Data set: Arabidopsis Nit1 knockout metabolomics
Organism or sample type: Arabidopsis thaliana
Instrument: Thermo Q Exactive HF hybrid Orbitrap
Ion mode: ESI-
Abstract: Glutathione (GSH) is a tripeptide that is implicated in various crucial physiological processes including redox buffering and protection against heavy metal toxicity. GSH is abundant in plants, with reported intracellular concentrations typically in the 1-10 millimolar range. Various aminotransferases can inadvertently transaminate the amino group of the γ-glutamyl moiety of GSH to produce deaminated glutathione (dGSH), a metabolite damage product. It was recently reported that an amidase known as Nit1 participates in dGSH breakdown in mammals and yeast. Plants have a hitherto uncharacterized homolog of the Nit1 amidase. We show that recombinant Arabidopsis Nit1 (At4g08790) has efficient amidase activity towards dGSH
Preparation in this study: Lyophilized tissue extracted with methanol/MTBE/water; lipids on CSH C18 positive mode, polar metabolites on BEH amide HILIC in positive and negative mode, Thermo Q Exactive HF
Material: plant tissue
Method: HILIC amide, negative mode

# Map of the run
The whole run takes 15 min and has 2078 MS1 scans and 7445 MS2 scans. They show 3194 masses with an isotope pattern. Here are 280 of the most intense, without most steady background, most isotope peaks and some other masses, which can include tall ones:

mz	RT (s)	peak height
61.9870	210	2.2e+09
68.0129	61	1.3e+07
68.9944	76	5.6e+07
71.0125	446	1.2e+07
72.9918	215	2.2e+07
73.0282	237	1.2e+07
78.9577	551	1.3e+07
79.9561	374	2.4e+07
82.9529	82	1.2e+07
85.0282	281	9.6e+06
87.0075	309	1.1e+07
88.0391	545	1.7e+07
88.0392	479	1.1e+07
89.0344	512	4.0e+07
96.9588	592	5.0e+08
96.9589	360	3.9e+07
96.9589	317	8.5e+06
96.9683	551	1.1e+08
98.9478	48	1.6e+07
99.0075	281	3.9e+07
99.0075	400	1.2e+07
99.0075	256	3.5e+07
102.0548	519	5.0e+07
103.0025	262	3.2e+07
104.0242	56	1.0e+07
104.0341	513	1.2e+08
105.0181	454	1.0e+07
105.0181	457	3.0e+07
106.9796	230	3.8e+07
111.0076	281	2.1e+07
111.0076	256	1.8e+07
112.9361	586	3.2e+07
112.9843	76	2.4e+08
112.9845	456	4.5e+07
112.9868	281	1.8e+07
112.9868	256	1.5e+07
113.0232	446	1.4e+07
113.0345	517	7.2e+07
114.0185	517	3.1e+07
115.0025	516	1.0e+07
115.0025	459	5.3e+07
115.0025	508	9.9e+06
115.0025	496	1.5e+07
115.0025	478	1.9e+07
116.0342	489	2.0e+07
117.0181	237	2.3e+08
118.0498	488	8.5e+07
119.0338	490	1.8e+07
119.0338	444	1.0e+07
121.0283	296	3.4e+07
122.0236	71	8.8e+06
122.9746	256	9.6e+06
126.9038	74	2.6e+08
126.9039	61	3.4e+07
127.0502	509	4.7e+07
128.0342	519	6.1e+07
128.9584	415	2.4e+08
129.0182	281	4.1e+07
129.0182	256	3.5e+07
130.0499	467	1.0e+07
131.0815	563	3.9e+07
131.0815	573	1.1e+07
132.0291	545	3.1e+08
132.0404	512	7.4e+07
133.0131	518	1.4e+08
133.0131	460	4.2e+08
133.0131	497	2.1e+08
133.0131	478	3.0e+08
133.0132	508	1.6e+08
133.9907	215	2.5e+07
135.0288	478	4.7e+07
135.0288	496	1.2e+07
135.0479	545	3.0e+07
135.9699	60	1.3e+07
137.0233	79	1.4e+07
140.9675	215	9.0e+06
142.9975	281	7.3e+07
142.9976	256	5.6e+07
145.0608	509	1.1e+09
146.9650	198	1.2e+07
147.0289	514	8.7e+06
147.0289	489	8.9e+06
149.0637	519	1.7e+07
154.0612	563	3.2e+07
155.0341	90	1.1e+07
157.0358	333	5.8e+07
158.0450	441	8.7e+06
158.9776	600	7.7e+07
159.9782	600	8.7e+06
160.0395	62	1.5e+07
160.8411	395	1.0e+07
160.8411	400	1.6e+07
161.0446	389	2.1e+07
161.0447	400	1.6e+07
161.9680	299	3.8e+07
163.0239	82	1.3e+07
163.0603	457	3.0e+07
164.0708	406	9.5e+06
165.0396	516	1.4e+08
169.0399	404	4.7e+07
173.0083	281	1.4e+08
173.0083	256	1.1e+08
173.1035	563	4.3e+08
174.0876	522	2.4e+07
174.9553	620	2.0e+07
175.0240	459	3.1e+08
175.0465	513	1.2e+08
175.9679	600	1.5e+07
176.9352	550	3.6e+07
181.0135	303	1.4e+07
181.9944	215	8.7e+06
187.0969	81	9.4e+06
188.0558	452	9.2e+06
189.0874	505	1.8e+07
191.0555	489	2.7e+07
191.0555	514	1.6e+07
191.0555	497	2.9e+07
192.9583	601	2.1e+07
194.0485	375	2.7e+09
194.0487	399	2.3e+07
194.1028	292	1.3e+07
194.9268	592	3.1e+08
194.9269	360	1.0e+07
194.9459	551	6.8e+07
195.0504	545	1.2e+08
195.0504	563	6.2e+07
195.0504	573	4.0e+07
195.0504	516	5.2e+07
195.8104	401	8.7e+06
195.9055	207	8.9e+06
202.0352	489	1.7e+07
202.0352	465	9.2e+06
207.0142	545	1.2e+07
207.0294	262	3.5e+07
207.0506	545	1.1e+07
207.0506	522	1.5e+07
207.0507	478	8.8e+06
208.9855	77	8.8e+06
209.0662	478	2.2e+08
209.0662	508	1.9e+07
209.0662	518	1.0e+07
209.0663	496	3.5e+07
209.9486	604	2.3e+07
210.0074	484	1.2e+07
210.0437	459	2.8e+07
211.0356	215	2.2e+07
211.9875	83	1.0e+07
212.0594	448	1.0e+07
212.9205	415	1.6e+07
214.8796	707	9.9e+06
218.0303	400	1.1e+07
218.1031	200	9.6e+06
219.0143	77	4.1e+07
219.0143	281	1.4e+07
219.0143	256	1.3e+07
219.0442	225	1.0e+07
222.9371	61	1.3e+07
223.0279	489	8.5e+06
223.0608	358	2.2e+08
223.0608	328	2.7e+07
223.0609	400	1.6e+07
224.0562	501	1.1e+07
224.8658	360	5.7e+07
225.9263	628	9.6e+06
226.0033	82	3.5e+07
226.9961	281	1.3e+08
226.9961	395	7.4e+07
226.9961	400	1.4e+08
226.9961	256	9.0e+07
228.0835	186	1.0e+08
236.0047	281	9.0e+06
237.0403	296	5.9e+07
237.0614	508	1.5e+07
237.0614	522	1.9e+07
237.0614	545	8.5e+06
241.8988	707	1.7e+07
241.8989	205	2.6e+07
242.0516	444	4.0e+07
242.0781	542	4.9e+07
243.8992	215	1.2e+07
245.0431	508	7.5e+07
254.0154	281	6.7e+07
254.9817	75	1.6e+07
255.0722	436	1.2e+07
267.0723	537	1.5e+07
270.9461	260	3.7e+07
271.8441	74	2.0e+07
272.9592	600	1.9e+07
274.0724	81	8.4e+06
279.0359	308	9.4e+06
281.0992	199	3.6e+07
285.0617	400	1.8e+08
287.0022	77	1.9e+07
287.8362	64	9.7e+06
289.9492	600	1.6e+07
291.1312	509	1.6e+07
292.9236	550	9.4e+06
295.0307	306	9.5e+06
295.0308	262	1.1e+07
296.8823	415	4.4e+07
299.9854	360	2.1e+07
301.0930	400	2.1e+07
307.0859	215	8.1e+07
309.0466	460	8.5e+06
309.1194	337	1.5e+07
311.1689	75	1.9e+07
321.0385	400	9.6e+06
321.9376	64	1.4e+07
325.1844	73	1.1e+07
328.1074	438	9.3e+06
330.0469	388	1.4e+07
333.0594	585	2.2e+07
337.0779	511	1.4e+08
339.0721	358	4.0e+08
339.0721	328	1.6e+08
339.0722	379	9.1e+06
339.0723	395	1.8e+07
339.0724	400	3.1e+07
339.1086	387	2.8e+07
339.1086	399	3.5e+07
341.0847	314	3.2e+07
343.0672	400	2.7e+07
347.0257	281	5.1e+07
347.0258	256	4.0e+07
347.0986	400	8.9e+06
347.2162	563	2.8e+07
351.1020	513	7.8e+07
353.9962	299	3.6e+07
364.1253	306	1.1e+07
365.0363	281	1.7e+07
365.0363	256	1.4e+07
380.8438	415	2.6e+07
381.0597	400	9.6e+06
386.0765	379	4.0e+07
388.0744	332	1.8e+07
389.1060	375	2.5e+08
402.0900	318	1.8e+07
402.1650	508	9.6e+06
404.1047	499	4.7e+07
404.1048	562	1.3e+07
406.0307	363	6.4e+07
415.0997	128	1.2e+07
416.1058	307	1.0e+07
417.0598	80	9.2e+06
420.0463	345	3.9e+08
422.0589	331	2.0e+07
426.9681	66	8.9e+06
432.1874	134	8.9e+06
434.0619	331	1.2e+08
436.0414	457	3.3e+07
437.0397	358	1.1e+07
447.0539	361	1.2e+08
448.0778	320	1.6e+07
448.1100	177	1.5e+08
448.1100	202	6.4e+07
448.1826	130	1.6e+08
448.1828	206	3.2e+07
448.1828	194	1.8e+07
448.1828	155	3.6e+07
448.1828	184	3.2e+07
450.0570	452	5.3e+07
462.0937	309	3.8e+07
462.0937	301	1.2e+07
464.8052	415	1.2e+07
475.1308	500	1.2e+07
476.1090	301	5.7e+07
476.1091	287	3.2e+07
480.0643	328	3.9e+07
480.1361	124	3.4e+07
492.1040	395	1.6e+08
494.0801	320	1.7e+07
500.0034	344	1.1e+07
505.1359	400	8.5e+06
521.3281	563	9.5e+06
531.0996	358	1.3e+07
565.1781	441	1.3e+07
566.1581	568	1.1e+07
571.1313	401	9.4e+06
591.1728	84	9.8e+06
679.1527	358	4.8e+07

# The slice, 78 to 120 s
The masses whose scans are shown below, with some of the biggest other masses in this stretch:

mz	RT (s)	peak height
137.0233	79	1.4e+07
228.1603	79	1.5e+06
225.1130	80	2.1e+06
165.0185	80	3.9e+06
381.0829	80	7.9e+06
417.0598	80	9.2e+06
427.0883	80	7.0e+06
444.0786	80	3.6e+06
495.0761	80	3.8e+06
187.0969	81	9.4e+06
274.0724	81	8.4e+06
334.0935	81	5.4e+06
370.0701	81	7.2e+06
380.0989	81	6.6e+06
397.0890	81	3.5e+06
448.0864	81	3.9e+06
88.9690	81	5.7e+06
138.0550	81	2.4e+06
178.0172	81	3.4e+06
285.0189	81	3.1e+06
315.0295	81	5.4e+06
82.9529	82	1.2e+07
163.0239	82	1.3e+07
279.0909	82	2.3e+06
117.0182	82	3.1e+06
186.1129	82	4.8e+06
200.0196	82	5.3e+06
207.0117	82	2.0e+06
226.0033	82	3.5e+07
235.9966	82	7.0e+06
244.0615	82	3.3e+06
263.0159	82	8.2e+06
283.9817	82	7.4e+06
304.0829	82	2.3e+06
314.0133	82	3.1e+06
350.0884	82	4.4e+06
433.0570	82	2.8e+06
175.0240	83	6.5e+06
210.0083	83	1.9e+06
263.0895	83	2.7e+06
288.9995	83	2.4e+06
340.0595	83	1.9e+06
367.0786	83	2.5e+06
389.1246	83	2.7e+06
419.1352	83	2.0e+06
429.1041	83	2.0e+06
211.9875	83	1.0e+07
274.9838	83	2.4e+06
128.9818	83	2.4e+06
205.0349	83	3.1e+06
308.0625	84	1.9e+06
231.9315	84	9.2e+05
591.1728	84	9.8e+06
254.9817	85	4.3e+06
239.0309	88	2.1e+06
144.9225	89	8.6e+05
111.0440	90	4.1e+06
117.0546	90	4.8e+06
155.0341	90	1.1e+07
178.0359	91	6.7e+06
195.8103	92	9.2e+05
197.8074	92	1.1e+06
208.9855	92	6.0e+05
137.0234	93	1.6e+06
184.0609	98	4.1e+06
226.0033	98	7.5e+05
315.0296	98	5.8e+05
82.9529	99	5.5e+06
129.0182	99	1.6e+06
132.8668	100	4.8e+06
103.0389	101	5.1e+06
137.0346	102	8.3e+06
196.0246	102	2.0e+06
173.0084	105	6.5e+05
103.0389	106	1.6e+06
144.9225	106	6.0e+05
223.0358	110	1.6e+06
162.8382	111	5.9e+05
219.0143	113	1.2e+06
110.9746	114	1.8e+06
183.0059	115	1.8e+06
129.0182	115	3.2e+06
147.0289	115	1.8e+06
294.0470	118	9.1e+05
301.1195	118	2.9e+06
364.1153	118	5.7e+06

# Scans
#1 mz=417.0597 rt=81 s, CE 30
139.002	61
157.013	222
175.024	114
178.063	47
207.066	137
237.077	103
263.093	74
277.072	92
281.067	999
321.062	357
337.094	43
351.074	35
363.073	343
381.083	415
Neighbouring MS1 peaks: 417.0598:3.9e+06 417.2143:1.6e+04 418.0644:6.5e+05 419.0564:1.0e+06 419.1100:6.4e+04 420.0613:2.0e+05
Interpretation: Ion formula C17H18ClO10-; adduct and structure open. This ion alone may not settle the call.

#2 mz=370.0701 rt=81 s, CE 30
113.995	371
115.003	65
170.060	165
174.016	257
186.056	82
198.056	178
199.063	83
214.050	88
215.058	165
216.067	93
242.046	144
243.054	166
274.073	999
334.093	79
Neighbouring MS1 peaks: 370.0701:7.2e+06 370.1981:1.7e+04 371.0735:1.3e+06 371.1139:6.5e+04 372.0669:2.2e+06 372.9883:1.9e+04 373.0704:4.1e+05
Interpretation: C16H17ClNO7-; most likely C16H17NO7 as [M+Cl]-. No structure assigned. This ion alone may not settle the call.

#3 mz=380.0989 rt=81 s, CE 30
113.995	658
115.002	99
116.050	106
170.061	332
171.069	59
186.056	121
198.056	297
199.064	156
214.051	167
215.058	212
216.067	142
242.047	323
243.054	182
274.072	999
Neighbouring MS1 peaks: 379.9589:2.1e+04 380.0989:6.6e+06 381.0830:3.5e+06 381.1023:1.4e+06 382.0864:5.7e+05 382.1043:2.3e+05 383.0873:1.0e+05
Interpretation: Elutes with scan 2, and together they fit one molecule, C16H17NO7, as [M+Cl]- there and [M+HCOO]- here. The ion is then C17H18NO9-.

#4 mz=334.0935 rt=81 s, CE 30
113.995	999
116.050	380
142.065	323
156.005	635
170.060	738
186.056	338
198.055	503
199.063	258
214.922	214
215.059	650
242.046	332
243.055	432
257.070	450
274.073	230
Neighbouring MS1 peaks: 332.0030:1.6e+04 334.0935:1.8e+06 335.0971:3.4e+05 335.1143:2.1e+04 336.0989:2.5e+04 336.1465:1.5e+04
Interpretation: Elutes with scan 2, and together they fit one molecule, C16H17NO7, as [M+Cl]- there and [M-H]- here. The ion is then C16H16NO7-.

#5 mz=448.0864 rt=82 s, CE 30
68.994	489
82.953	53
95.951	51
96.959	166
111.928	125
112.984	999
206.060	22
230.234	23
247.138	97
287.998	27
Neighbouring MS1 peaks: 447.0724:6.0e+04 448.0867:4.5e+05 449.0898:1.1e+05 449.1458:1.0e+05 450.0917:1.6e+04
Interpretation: Comes out with scan 2, and the two masses fit one molecule, C16H17NO7, as [M+Cl]- there and [M+CF3COO]- here. Going by this scan only: Likely inorganic or metal-containing ion.

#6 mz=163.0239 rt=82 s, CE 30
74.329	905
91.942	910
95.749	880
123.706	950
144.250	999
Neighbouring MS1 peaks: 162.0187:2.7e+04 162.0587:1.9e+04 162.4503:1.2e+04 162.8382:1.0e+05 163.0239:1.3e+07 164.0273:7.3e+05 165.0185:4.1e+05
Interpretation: Ion formula probably C5H7O6-. This ion alone may not settle the call.

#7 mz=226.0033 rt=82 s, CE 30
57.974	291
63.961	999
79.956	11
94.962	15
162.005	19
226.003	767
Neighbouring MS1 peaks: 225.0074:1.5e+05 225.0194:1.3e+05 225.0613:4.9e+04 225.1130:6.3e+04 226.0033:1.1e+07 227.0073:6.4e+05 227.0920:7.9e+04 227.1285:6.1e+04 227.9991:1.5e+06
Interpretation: Formula candidates: C5H8NO7S- 0.14.

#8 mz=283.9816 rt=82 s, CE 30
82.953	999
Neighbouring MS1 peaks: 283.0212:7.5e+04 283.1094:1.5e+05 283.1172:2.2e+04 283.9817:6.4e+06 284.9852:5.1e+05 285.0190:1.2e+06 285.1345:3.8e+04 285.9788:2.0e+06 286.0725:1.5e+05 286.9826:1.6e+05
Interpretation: Likely inorganic or metal-containing ion. This scan alone may not settle the call.

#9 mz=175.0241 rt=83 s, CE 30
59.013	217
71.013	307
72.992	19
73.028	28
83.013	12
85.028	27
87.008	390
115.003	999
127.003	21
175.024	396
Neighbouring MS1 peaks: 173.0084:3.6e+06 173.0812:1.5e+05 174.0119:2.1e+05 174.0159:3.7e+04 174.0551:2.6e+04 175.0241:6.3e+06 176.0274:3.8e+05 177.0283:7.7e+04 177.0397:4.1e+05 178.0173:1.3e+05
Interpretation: [M-H]-, C6H8O6, O=C1OC(C(O)CO)C(O)=C1O, Ascorbic acid [level 2] The spectrum does not separate it from OCC(O)c1oc(O)c(O)c1O. Compound class: Organoheterocyclic compounds > Dihydrofurans.

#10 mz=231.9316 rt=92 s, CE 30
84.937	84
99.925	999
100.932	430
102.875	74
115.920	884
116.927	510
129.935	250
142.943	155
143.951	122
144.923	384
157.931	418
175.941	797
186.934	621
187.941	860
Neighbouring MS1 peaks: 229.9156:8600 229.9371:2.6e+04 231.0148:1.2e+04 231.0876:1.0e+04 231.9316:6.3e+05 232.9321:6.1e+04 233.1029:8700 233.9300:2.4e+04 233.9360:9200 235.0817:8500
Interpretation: Likely inorganic or metal-containing ion.

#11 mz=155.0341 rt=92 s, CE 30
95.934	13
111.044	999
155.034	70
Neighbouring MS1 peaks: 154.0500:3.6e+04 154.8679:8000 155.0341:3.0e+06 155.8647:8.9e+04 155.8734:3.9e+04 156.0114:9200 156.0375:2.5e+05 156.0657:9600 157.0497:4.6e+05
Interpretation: Mass differences fit CO2 to 111.044. Ion formula probably C7H7O4-. This ion alone may not settle the call.

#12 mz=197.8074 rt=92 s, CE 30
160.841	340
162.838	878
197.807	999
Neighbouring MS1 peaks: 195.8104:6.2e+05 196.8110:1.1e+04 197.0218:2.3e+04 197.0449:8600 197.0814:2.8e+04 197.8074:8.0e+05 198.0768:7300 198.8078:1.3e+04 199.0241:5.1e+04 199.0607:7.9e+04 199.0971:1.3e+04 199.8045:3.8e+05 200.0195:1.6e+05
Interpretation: Likely inorganic or metal-containing ion. This scan alone may not settle the call.

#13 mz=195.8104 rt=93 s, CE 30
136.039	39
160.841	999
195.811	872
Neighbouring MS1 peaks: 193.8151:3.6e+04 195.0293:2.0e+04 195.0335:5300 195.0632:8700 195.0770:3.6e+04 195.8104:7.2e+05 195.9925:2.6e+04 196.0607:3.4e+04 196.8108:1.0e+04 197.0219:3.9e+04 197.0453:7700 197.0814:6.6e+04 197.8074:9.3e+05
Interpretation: Likely inorganic or metal-containing ion. This scan alone may not settle the call.

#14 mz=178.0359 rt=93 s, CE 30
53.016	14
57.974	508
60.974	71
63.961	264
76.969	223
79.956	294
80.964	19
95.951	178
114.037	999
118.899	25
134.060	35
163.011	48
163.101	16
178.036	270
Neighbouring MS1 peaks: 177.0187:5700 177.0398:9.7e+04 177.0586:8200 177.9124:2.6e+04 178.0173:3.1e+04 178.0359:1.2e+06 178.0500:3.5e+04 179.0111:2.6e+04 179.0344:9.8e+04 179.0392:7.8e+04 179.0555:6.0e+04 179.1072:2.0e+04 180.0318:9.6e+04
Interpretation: Likely inorganic or metal-containing ion.

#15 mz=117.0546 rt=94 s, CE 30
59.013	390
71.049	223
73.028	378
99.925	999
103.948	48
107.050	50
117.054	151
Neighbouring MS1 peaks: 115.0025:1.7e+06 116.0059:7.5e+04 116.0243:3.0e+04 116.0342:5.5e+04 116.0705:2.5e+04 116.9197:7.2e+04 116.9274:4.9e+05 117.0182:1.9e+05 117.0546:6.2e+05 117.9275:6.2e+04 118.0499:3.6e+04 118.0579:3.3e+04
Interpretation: Fragment formulas: 73.028 C3H5O2-, 71.049 C4H7O-, 59.013 C2H3O2-. Ion formula C5H9O3-; adduct and structure open. The spectrum may be mixed.

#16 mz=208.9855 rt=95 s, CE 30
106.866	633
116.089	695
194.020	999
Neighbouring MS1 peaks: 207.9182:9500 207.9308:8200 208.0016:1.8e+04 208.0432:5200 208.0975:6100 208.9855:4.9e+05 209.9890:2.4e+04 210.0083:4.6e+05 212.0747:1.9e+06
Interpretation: Ion formula C6H6ClO6-; adduct and structure open. This scan alone may not settle the call. Some main peaks are unassigned, so the spectrum may be mixed.

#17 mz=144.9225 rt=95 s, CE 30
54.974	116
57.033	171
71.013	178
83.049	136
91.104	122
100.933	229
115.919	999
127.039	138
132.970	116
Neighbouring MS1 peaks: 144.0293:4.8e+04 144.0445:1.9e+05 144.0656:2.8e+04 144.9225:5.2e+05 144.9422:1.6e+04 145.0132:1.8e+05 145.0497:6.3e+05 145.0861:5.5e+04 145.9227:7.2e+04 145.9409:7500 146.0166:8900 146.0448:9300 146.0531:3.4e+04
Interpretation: Likely inorganic or metal-containing ion. This scan alone may not settle the call. The spectrum may be mixed.

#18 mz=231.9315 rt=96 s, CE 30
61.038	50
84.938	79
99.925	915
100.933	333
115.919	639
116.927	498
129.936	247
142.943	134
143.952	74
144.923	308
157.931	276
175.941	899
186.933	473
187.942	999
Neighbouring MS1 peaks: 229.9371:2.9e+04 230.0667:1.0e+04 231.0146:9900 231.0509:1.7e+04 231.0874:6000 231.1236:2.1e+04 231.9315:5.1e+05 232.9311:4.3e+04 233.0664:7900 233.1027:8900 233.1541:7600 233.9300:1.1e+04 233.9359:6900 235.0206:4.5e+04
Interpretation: Likely inorganic or metal-containing ion.

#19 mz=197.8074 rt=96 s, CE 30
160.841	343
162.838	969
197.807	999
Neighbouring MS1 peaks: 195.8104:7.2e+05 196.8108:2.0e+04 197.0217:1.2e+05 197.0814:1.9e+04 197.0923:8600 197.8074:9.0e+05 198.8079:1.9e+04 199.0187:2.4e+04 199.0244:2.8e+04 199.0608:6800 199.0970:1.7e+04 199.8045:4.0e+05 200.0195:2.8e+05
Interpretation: Likely inorganic or metal-containing ion. This scan alone may not settle the call.

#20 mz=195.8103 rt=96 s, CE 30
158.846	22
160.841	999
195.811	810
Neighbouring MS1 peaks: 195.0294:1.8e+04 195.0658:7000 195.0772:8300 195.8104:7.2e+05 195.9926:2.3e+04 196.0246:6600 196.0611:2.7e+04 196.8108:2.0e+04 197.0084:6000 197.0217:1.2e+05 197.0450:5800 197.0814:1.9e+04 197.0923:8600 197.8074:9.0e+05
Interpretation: Likely inorganic or metal-containing ion.

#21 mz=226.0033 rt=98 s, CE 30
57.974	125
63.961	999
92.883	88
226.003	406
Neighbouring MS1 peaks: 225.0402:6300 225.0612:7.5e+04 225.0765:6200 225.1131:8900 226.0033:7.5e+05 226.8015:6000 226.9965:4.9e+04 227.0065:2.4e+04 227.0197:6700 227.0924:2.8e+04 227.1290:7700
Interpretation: Likely inorganic or metal-containing ion. This scan alone may not settle the call.

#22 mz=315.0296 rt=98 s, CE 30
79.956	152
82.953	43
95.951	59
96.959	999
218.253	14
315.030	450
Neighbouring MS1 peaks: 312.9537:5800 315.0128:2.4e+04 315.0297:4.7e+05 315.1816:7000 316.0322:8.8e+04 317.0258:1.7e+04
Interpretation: Formula candidates: C11H11N2O7S- 0.49.

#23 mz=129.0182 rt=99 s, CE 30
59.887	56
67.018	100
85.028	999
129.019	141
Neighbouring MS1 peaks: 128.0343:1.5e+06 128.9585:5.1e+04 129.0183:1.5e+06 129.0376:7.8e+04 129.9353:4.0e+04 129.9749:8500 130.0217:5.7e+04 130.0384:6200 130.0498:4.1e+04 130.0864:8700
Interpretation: Mass differences fit CO2 to 85.028. Ion formula C5H5O4-; adduct and structure open. This scan alone may not settle the call.

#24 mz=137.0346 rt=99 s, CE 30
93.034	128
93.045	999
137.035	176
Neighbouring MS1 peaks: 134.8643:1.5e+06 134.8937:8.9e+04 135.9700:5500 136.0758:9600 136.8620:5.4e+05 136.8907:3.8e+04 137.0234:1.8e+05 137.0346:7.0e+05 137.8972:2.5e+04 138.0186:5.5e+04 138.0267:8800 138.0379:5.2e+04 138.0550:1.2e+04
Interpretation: Mass differences fit CO2 to 93.045. C6H5N2O2-; most likely C6H6N2O2 as [M-H]-. No structure assigned. This scan alone may not settle the call. The spectrum may be mixed.
Structure candidates for C6H6N2O2 [M-H]-, most likely first: 6-aminonicotinic acid, Nc1ccc(C(=O)O)cn1 0.06 | 1H-1,4-diazepine-2-carboxylic acid, O=C(O)C1=CN=CC=CN1 0.03 | Urocanic acid, O=C(O)C=Cc1cnc[nH]1 0.03 | 2-aminonicotinic acid, Nc1ncccc1C(=O)O 0.03 | none of these 0.85

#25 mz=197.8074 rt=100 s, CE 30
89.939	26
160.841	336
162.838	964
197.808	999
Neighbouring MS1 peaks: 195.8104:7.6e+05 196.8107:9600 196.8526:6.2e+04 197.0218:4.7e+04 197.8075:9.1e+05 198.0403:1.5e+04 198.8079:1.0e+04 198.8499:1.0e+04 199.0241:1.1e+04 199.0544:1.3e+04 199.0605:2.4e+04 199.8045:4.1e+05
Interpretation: Likely inorganic or metal-containing ion. This scan alone may not settle the call.

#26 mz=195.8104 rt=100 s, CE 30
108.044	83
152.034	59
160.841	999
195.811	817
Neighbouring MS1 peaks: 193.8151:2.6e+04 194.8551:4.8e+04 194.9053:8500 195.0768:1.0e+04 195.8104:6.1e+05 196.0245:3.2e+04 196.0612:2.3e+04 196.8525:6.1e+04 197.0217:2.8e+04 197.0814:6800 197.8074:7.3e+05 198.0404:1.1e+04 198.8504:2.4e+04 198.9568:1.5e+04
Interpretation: Likely inorganic or metal-containing ion.

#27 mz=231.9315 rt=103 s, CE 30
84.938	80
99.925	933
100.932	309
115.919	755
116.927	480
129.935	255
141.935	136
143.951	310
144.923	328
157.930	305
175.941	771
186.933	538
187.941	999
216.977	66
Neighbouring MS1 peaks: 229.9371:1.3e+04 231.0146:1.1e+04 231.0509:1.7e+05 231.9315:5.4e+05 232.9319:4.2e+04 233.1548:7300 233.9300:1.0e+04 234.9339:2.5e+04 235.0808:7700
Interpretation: Likely inorganic or metal-containing ion.

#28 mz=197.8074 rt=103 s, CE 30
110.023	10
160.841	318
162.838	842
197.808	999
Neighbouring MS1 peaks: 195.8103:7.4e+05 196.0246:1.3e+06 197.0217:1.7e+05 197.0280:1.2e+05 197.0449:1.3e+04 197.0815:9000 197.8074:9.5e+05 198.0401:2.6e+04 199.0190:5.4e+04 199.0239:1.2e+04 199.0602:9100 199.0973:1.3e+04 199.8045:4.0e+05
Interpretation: Likely inorganic or metal-containing ion. This scan alone may not settle the call.

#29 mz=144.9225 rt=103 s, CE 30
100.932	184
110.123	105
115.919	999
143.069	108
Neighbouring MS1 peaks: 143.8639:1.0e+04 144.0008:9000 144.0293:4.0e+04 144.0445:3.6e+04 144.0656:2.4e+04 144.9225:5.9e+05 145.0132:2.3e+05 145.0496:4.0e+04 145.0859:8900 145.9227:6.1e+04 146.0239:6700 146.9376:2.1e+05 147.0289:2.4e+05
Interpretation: Likely inorganic or metal-containing ion.

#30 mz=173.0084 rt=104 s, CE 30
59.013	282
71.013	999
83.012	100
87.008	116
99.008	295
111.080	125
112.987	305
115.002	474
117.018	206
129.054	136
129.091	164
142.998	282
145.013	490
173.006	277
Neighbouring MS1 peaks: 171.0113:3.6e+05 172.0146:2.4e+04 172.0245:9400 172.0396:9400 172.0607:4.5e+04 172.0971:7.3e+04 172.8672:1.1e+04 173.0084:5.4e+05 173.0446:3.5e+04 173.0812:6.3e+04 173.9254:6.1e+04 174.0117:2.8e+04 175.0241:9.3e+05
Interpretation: Ion formula C6H5O6-; adduct and structure open.

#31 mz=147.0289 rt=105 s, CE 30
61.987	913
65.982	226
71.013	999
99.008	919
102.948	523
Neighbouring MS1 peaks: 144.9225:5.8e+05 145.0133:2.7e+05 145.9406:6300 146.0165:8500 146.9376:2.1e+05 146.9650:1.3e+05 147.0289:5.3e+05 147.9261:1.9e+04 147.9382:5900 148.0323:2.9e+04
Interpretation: Assigned product ions: 99.008 C4H3O3-, 71.013 C3H3O2-. Ion formula probably C5H7O5-.

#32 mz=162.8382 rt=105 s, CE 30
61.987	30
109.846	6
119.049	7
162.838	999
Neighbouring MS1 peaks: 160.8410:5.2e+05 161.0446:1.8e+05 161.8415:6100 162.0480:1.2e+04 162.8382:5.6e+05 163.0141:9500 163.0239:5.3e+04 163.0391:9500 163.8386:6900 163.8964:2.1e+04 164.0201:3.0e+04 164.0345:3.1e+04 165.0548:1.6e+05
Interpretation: Likely inorganic or metal-containing ion. This scan alone may not settle the call.

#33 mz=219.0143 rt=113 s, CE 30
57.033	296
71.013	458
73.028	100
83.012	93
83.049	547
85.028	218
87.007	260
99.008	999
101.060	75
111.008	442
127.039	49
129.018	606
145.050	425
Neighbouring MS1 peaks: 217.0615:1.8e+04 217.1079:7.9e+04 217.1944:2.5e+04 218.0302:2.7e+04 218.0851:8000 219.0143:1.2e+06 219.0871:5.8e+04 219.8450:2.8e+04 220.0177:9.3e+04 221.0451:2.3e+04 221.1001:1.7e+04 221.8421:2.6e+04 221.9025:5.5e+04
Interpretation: Fragments: 129.018 C5H5O4-, 111.008 C5H3O3-, 99.008 C4H3O3-, 87.007 C3H3O3-, 71.013 C3H3O2-, 57.033 C3H5O-. Ion formula probably C7H7O8-.

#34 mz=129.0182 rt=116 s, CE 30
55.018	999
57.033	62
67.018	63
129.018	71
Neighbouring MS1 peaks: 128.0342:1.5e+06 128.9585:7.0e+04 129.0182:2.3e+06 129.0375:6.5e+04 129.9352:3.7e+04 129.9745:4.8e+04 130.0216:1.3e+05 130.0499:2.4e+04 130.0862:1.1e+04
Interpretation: Ion formula C5H5O4-; adduct and structure open.

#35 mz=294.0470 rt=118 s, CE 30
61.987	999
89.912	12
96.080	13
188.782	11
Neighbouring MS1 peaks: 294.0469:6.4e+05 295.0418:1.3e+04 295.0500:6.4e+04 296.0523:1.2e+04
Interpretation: Likely inorganic or metal-containing ion.

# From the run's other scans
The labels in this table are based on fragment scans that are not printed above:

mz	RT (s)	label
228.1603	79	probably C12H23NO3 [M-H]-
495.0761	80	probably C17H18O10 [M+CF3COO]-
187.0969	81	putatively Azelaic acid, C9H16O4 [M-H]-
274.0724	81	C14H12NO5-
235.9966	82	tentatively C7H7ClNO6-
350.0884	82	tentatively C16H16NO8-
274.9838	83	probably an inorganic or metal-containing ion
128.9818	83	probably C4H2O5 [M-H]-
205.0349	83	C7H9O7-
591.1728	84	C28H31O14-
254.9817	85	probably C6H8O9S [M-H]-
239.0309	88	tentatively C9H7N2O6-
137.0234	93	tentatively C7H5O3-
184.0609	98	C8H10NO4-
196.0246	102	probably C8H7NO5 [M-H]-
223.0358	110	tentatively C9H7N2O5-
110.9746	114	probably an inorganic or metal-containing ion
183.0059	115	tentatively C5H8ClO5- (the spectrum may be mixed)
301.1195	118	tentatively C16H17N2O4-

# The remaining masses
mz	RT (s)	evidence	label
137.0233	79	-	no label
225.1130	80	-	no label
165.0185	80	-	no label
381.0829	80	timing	probably [M-H]- of the molecule that gives 495.0761 (C17H18O10)
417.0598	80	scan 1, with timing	probably [M+Cl]- of the molecule that gives 495.0761 (C17H18O10)
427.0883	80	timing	probably [M+HCOO]- of the molecule that gives 495.0761 (C17H18O10)
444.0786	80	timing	probably [M+NO3]- of the molecule that gives 495.0761 (C17H18O10)
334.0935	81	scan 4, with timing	probably [M-H]- of the molecule that gives 370.0701 (C16H17NO7)
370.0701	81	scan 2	probably C16H17NO7 [M+Cl]-
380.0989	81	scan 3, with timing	probably [M+HCOO]- of the molecule that gives 370.0701 (C16H17NO7)
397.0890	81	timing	probably [M+NO3]- of the molecule that gives 370.0701 (C16H17NO7)
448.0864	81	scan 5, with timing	probably [M+CF3COO]- of the molecule that gives 370.0701 (C16H17NO7)
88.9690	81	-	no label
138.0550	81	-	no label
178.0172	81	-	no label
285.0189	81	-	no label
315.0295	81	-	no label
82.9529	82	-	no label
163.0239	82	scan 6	tentatively C5H7O6-
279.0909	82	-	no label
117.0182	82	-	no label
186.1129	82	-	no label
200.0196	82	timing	probably [M-H]- of the molecule that gives 235.9966 (tentatively C7H7NO6)
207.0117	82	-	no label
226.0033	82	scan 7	no label
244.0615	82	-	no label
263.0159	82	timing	probably [M+NO3]- of the molecule that gives 235.9966 (tentatively C7H7NO6)
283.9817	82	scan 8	probably an inorganic or metal-containing ion
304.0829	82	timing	probably [M-H]- of the molecule that gives 350.0884 (tentatively C15H15NO6)
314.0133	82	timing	probably [M+CF3COO]- of the molecule that gives 235.9966 (tentatively C7H7NO6)
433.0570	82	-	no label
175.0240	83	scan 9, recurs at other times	putatively Ascorbic acid or an isomer, C6H8O6 [M-H]- (perhaps background, or a peak's tail)
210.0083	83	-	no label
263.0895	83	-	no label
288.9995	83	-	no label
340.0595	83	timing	probably [M+Cl]- of the molecule that gives 350.0884 (tentatively C15H15NO6)
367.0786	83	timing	probably [M+NO3]- of the molecule that gives 350.0884 (tentatively C15H15NO6)
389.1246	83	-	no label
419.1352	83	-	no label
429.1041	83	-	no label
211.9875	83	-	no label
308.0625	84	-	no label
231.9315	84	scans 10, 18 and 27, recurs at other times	probably an inorganic or metal-containing ion (perhaps background, or a peak's tail)
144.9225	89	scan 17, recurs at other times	probably an inorganic or metal-containing ion (perhaps background, or a peak's tail)
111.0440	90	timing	probably an in-source fragment of the molecule that gives 155.0341 (tentatively C7H7O4-)
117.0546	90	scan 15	probably C5H9O3- (the spectrum may be mixed)
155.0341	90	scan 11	tentatively C7H7O4-
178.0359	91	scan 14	probably an inorganic or metal-containing ion
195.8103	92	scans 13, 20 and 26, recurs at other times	probably an inorganic or metal-containing ion (perhaps background, or a peak's tail)
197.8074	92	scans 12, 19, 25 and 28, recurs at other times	probably an inorganic or metal-containing ion (perhaps background, or a peak's tail)
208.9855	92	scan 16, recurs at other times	probably C6H6ClO6- (the spectrum may be mixed) (perhaps background, or a peak's tail)
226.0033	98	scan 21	probably an inorganic or metal-containing ion
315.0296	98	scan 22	no label
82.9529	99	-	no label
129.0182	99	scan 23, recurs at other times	probably C5H5O4- (perhaps background, or a peak's tail)
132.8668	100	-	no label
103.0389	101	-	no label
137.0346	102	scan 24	probably C6H6N2O2 [M-H]- (the spectrum may be mixed)
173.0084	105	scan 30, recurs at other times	C6H5O6- (perhaps background, or a peak's tail)
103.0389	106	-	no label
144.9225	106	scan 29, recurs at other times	probably an inorganic or metal-containing ion (perhaps background, or a peak's tail)
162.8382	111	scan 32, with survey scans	probably an isotope peak of 160.8411
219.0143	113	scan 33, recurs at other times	tentatively C7H7O8- (perhaps background, or a peak's tail)
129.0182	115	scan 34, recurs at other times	C5H5O4- (perhaps background, or a peak's tail)
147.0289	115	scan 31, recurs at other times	tentatively C5H7O5- (perhaps background, or a peak's tail)
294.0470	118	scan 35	probably an inorganic or metal-containing ion
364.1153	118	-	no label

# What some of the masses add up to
- At 80 s, 5 masses probably come from one molecule, C17H18O10: 495.0761 [M+CF3COO]-, 381.0829 [M-H]-, 427.0883 [M+HCOO]-, 417.0598 [M+Cl]- and 444.0786 [M+NO3]-.
- At 81 s, 5 masses probably come from one molecule, C16H17NO7: 370.0701 [M+Cl]-, 334.0935 [M-H]-, 380.0989 [M+HCOO]-, 397.0890 [M+NO3]- and 448.0864 [M+CF3COO]-.
- At 82 s, 4 masses probably come from one molecule, C7H7NO6: 235.9966 [M+Cl]-, 200.0196 [M-H]-, 263.0159 [M+NO3]- and 314.0133 [M+CF3COO]-.
- At 82 s, 4 masses probably come from one molecule, C15H15NO6: 350.0884 [M+HCOO]-, 304.0829 [M-H]-, 340.0595 [M+Cl]- and 367.0786 [M+NO3]-.